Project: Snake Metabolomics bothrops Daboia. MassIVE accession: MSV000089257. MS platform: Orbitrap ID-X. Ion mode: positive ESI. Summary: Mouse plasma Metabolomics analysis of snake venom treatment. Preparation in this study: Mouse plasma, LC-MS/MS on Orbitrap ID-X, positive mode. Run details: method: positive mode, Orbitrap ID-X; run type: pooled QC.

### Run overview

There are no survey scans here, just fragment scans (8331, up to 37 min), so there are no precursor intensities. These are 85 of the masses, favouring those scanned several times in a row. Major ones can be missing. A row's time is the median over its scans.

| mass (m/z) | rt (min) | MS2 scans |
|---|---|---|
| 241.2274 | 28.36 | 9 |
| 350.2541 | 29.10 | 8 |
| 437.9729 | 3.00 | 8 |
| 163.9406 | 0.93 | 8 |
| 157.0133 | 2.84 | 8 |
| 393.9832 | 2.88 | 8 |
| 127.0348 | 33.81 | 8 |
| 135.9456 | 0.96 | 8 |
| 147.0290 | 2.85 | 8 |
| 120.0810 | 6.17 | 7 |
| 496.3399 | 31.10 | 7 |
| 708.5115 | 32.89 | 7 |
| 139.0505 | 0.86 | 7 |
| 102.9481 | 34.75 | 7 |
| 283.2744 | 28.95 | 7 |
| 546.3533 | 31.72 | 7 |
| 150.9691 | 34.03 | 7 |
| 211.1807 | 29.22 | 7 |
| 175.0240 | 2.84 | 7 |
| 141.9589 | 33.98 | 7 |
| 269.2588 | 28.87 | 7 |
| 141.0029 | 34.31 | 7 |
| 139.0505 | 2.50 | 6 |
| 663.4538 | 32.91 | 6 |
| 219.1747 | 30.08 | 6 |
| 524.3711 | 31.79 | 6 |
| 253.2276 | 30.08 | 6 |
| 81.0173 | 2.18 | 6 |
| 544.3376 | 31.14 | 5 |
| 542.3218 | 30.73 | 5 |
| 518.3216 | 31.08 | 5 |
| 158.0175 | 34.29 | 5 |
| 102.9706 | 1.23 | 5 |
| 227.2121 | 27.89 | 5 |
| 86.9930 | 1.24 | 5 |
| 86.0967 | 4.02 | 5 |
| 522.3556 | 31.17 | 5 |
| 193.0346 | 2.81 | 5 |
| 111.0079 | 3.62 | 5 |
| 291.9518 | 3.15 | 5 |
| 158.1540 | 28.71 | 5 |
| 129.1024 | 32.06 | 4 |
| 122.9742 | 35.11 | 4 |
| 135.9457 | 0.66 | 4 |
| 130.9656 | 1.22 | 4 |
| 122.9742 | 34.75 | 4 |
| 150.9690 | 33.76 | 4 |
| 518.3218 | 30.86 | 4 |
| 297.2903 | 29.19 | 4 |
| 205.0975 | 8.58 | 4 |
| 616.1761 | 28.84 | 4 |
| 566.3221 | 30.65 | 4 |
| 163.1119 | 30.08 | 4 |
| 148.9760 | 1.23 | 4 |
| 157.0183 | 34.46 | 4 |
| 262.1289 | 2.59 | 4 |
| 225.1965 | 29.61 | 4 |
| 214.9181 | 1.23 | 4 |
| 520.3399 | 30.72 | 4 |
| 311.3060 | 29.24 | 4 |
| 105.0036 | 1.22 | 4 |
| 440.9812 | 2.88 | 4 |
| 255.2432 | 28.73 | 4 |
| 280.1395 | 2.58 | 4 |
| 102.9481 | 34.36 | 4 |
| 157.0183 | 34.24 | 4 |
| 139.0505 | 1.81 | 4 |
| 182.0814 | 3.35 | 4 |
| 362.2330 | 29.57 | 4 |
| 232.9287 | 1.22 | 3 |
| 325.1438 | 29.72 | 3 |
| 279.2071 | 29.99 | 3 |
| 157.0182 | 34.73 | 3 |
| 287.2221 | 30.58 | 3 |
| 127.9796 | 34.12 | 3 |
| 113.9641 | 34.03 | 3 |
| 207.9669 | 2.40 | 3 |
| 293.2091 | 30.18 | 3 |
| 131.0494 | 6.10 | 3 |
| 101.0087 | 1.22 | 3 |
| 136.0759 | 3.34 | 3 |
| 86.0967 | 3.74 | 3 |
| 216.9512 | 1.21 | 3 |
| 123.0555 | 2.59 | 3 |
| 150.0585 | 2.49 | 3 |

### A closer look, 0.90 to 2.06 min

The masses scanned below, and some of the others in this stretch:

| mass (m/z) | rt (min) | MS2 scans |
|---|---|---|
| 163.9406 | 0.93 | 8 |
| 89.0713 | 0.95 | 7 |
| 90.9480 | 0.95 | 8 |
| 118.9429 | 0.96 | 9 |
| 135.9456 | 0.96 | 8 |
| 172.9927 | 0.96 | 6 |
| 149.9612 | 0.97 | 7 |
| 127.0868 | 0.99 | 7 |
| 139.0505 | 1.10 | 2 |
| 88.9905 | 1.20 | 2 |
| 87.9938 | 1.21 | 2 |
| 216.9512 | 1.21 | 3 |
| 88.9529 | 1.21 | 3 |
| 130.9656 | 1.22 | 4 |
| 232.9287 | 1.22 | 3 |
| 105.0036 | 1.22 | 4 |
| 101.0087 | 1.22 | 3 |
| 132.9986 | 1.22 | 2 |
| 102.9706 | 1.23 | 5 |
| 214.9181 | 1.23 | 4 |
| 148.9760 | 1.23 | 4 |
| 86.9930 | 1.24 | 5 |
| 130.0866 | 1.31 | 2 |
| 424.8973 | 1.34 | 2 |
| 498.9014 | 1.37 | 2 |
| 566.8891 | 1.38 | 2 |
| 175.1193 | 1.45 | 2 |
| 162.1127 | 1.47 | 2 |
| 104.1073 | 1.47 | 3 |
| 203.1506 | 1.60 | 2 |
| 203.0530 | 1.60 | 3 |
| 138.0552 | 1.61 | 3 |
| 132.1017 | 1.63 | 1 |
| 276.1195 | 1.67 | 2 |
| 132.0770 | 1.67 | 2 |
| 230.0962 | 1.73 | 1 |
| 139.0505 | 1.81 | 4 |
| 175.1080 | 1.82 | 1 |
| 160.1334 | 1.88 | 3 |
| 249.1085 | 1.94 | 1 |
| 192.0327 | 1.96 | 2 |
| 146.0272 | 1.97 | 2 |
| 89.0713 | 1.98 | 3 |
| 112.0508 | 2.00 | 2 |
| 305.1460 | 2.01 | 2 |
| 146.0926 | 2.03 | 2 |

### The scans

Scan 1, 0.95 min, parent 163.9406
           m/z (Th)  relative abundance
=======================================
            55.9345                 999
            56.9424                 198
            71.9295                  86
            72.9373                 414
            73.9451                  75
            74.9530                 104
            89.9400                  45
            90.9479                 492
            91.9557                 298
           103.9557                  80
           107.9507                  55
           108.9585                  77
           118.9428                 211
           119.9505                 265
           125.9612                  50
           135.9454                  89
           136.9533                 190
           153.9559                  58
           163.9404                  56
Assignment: Likely inorganic or metal-containing ion. Confidence 0.80.

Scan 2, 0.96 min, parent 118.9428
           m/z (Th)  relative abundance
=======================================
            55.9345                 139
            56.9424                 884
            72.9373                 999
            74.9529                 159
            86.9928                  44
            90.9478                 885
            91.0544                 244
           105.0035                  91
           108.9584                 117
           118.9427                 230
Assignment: Likely inorganic or metal-containing ion. Confidence 0.80.

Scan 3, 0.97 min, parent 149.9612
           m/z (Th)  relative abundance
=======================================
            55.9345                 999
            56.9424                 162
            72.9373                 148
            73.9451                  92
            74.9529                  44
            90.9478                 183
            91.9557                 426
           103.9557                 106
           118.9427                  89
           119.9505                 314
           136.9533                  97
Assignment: Likely inorganic or metal-containing ion. Confidence 0.80.

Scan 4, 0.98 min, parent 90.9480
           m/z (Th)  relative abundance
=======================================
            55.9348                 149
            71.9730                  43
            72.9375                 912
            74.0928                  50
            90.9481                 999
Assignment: Likely inorganic or metal-containing ion. Confidence 0.80.

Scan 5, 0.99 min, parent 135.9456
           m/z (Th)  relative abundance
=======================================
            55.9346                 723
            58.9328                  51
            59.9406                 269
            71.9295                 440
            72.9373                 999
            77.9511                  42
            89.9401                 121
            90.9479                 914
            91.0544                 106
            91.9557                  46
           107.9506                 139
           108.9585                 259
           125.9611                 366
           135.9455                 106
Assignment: Likely inorganic or metal-containing ion. Confidence 0.80.

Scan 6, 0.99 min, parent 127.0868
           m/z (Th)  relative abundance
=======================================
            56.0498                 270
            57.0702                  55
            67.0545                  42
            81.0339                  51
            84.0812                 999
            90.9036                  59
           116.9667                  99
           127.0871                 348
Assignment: Likely formula C6H10N2O ([M+H]+, ion C6H11N2O+). Confidence 0.89.
Peak assignments:
- 56.0498: C3H6N+
- 57.0702: C4H9+
- 67.0545: C5H7+
- 81.0339: C5H5O+
- 84.0812: C5H10N+
- 127.0871: C6H11N2O+ (precursor)
Possible structures for C6H10N2O [M+H]+ (probability):
- C=CC1NC(=O)NC1C (in silico), p=0.14
- 4-ethyl-5,6-dihydro-1H-pyrimidin-2-one, CCC1=NC(=O)NCC1, p=0.10
- 5-ethyl-3,4-dihydro-1H-pyrimidin-2-one, CCC1=CNC(=O)NC1, p=0.06
- 5-ethyl-4-methyl-1,3-oxazol-2-amine, CCc1oc(N)nc1C, p=0.04
- 4-ethyl-5-methyl-1,3-oxazol-2-amine, CCc1nc(N)oc1C, p=0.04
- none of these, p=0.62

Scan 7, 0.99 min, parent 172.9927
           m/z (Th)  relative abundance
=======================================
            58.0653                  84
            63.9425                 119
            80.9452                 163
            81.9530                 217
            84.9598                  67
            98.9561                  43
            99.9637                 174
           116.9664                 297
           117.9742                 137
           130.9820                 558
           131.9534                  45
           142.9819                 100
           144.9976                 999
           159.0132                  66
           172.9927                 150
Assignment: Likely inorganic or metal-containing ion. Confidence 0.80.

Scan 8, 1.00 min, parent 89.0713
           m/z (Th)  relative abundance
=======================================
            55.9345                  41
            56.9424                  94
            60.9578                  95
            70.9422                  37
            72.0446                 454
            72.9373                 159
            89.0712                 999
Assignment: Likely formula C3H8N2O ([M+H]+, ion C3H9N2O+). Confidence 0.82.
Peak assignments:
- 72.0446: C3H6NO+
- 89.0712: C3H9N2O+ (precursor)
Possible structures for C3H8N2O [M+H]+ (probability):
- 1,1-Dimethylurea, CN(C)C(N)=O, p=0.15
- ethylurea, CCNC(N)=O, p=0.08
- alaninamide, CC(N)C(N)=O, p=0.06
- beta-alaninamide, NCCC(N)=O, p=0.05
- none of these, p=0.66

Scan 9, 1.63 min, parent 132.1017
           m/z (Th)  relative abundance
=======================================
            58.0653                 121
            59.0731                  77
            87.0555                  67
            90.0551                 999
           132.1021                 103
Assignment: Likely formula C6H13NO2 ([M+H]+, ion C6H14NO2+). Confidence 0.97.
Peak assignments:
- 58.0653: C3H8N+
- 90.0551: C3H8NO2+
- 132.1021: C6H14NO2+ (precursor)

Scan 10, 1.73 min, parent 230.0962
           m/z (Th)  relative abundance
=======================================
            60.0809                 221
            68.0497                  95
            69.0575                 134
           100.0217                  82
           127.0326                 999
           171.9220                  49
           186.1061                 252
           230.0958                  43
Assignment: Ergothioneine, C9H15N3O2S, [M+H]+, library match (level 2). SMILES C[N+](C)(C)C(Cc1cnc([S-])[nH]1)C(=O)O.
Peak assignments:
- 60.0809: C3H10N+ protonated trimethylamine
- 68.0497: C4H6N+
- 100.0217: C4H6NS+
- 127.0326: C5H7N2S+
- 186.1061: C8H16N3S+
- 230.0958: C9H16N3O2S+ (precursor)

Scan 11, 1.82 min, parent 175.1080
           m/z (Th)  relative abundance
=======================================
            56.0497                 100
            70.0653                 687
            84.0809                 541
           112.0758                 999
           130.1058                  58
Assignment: Composition C7H15N2O3+; not identified further. Confidence 0.99.
Peak assignments:
- 56.0497: C3H6N+
- 70.0653: C4H8N+
- 84.0809: C5H10N+
- 112.0758: C6H10NO+
Possible structures for C7H14N2O3 [M+H]+ (probability):
- N-epsilon-Formyl-L-lysine, NC(CCCCNC=O)C(=O)O, p=0.27
- none of these, p=0.73

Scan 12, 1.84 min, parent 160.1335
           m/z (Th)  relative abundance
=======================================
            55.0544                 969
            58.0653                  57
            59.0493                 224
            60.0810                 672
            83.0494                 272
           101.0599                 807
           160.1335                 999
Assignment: Composition C8H18NO2+; not identified further. Confidence 1.00.
Peak assignments:
- 55.0544: C4H7+
- 58.0653: C3H8N+
- 59.0493: C3H7O+
- 60.0810: C3H10N+
- 83.0494: C5H7O+
- 101.0599: C5H9O2+
- 160.1335: C8H18NO2+ (precursor)

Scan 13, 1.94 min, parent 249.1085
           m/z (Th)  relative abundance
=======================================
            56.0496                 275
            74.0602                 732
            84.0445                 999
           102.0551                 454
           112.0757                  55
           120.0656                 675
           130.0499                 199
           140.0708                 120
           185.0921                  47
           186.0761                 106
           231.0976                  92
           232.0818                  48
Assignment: Likely gamma-glutamylthreonine, CC(O)C(NC(=O)CCC(N)C(=O)O)C(=O)O (C9H16N2O6, [M+H]+). Confidence 0.77.
Peak assignments:
- 56.0496: C3H6N+
- 74.0602: C3H8NO+
- 84.0445: C4H6NO+
- 102.0551: C4H8NO2+
- 112.0757: C6H10NO+
- 120.0656: C4H10NO3+
- 130.0499: C5H8NO3+
- 140.0708: C7H10NO2+
- 185.0921: C8H13N2O3+
- 186.0761: C8H12NO4+
- 231.0976: C9H15N2O5+
- 232.0818: C9H14NO6+
Possible structures for C9H16N2O6 [M+H]+ (probability):
- gamma-glutamylthreonine, CC(O)C(NC(=O)CCC(N)C(=O)O)C(=O)O, p=0.77
- none of these, p=0.23

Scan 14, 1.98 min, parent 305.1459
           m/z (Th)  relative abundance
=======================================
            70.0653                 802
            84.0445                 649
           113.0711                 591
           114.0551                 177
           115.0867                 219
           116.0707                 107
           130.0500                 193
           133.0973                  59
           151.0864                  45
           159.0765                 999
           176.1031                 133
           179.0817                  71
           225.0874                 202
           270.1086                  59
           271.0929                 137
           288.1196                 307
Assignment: Likely gamma-glutamylcitrulline, NC(=O)NCCCC(NC(=O)CCC(N)C(=O)O)C(=O)O (C11H20N4O6, [M+H]+). Confidence 0.77. Class: Carboxylic acids and derivatives.
Peak assignments:
- 70.0653: C4H8N+
- 84.0445: C4H6NO+
- 113.0711: C5H9N2O+
- 114.0551: C5H8NO2+
- 115.0867: C5H11N2O+
- 116.0707: C5H10NO2+
- 130.0500: C5H8NO3+
- 133.0973: C5H13N2O2+
- 151.0864: C8H11N2O+
- 159.0765: C6H11N2O3+
- 176.1031: C6H14N3O3+
- 179.0817: C9H11N2O2+
- 225.0874: C10H13N2O4+
- 270.1086: C11H16N3O5+
- 288.1196: C11H18N3O6+
Possible structures for C11H20N4O6 [M+H]+ (probability):
- gamma-glutamylcitrulline, NC(=O)NCCCC(NC(=O)CCC(N)C(=O)O)C(=O)O, p=0.77
- none of these, p=0.23

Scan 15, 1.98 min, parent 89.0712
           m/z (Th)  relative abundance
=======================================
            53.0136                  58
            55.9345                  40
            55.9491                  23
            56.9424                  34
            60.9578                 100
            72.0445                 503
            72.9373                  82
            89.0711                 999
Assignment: Likely formula C3H8N2O ([M+H]+, ion C3H9N2O+). Confidence 0.82.
Peak assignments:
- 72.0445: C3H6NO+
- 89.0711: C3H9N2O+ (precursor)
Possible structures for C3H8N2O [M+H]+ (probability):
- 1,1-Dimethylurea, CN(C)C(N)=O, p=0.15
- ethylurea, CCNC(N)=O, p=0.08
- alaninamide, CC(N)C(N)=O, p=0.06
- beta-alaninamide, NCCC(N)=O, p=0.05
- none of these, p=0.66

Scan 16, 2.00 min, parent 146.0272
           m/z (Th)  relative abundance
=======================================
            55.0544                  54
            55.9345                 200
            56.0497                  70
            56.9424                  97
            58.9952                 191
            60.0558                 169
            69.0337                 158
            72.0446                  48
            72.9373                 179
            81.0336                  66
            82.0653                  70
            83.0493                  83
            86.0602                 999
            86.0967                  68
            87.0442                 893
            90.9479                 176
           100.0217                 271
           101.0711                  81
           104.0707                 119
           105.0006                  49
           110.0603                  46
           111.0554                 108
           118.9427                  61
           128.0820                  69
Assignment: Best ion formula, uncertain: C5H8NO2S+. May be an in-source fragment. Confidence 0.89.
Peak assignments:
- 55.0544: C4H7+
- 56.0497: C3H6N+
- 58.9952: C2H3S+
- 69.0337: C4H5O+
- 72.0446: C3H6NO+
- 81.0336: C5H5O+
- 82.0653: C5H8N+
- 83.0493: C5H7O+
- 86.0602: C4H8NO+
- 87.0442: C4H7O2+
- 100.0217: C4H6NS+
- 105.0006: C3H5O2S+

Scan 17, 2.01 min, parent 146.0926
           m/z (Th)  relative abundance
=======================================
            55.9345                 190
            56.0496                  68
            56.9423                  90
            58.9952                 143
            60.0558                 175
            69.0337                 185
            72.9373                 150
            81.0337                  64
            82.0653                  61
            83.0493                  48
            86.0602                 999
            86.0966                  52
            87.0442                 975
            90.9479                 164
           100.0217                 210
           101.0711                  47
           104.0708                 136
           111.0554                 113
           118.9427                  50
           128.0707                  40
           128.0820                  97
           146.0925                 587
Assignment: Likely formula C5H11N3O2 ([M+H]+, ion C5H12N3O2+). Confidence 0.99.
Peak assignments:
- 56.0496: C3H6N+
- 69.0337: C4H5O+
- 86.0602: C4H8NO+
- 87.0442: C4H7O2+
- 101.0711: C4H9N2O+
- 104.0708: C4H10NO2+
- 111.0554: C5H7N2O+
- 128.0820: C5H10N3O+
- 146.0925: C5H12N3O2+ (precursor)

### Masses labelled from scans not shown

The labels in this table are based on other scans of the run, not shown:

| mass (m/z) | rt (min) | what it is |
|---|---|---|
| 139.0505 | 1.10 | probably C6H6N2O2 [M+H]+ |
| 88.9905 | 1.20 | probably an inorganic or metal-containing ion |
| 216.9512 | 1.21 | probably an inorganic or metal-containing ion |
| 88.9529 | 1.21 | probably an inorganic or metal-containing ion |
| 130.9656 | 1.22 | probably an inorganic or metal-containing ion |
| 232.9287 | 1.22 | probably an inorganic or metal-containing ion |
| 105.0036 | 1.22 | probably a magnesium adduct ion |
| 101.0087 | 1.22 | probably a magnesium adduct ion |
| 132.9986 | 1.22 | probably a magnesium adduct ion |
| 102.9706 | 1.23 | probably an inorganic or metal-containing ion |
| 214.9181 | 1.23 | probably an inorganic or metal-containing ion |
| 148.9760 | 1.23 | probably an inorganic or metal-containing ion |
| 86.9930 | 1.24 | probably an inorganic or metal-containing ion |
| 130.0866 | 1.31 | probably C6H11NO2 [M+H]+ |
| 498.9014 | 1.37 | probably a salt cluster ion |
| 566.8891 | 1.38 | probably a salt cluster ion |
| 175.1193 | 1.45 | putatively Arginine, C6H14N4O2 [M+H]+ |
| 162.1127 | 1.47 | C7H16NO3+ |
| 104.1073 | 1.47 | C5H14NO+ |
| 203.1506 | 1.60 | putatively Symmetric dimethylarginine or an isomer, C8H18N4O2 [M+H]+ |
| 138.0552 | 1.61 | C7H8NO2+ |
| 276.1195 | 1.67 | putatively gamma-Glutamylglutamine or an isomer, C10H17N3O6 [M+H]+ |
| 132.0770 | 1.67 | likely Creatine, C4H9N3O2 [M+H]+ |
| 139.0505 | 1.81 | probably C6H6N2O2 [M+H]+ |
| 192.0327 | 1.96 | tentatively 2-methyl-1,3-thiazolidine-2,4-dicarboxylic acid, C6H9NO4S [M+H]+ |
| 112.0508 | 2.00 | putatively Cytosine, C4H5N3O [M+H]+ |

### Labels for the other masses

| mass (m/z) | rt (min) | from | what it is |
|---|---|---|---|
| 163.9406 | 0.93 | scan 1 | probably an inorganic or metal-containing ion |
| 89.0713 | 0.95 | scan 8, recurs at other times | probably C3H8N2O [M+H]+ (perhaps background, or a peak's tail) |
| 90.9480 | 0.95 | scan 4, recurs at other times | probably an inorganic or metal-containing ion (perhaps background, or a peak's tail) |
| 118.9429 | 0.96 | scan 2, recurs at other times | probably an inorganic or metal-containing ion (perhaps background, or a peak's tail) |
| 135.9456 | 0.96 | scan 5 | probably an inorganic or metal-containing ion |
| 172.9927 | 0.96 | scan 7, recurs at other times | probably an inorganic or metal-containing ion (perhaps background, or a peak's tail) |
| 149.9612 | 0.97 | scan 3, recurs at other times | probably an inorganic or metal-containing ion (perhaps background, or a peak's tail) |
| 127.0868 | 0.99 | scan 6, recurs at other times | probably C6H10N2O [M+H]+ (perhaps background, or a peak's tail) |
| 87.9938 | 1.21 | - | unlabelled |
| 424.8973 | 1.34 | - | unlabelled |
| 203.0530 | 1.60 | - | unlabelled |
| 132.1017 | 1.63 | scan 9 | probably C6H13NO2 [M+H]+ |
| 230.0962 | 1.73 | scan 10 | putatively Ergothioneine, C9H15N3O2S [M+H]+ |
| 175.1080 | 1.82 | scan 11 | C7H15N2O3+ |
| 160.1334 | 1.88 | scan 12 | C8H18NO2+ |
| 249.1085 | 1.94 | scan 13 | likely gamma-glutamylthreonine, C9H16N2O6 [M+H]+ |
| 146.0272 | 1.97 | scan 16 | tentatively C5H8NO2S+ |
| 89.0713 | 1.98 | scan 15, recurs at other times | probably C3H8N2O [M+H]+ (perhaps background, or a peak's tail) |
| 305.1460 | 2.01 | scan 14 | likely gamma-glutamylcitrulline, C11H20N4O6 [M+H]+ |
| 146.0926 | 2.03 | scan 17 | probably C5H11N3O2 [M+H]+ |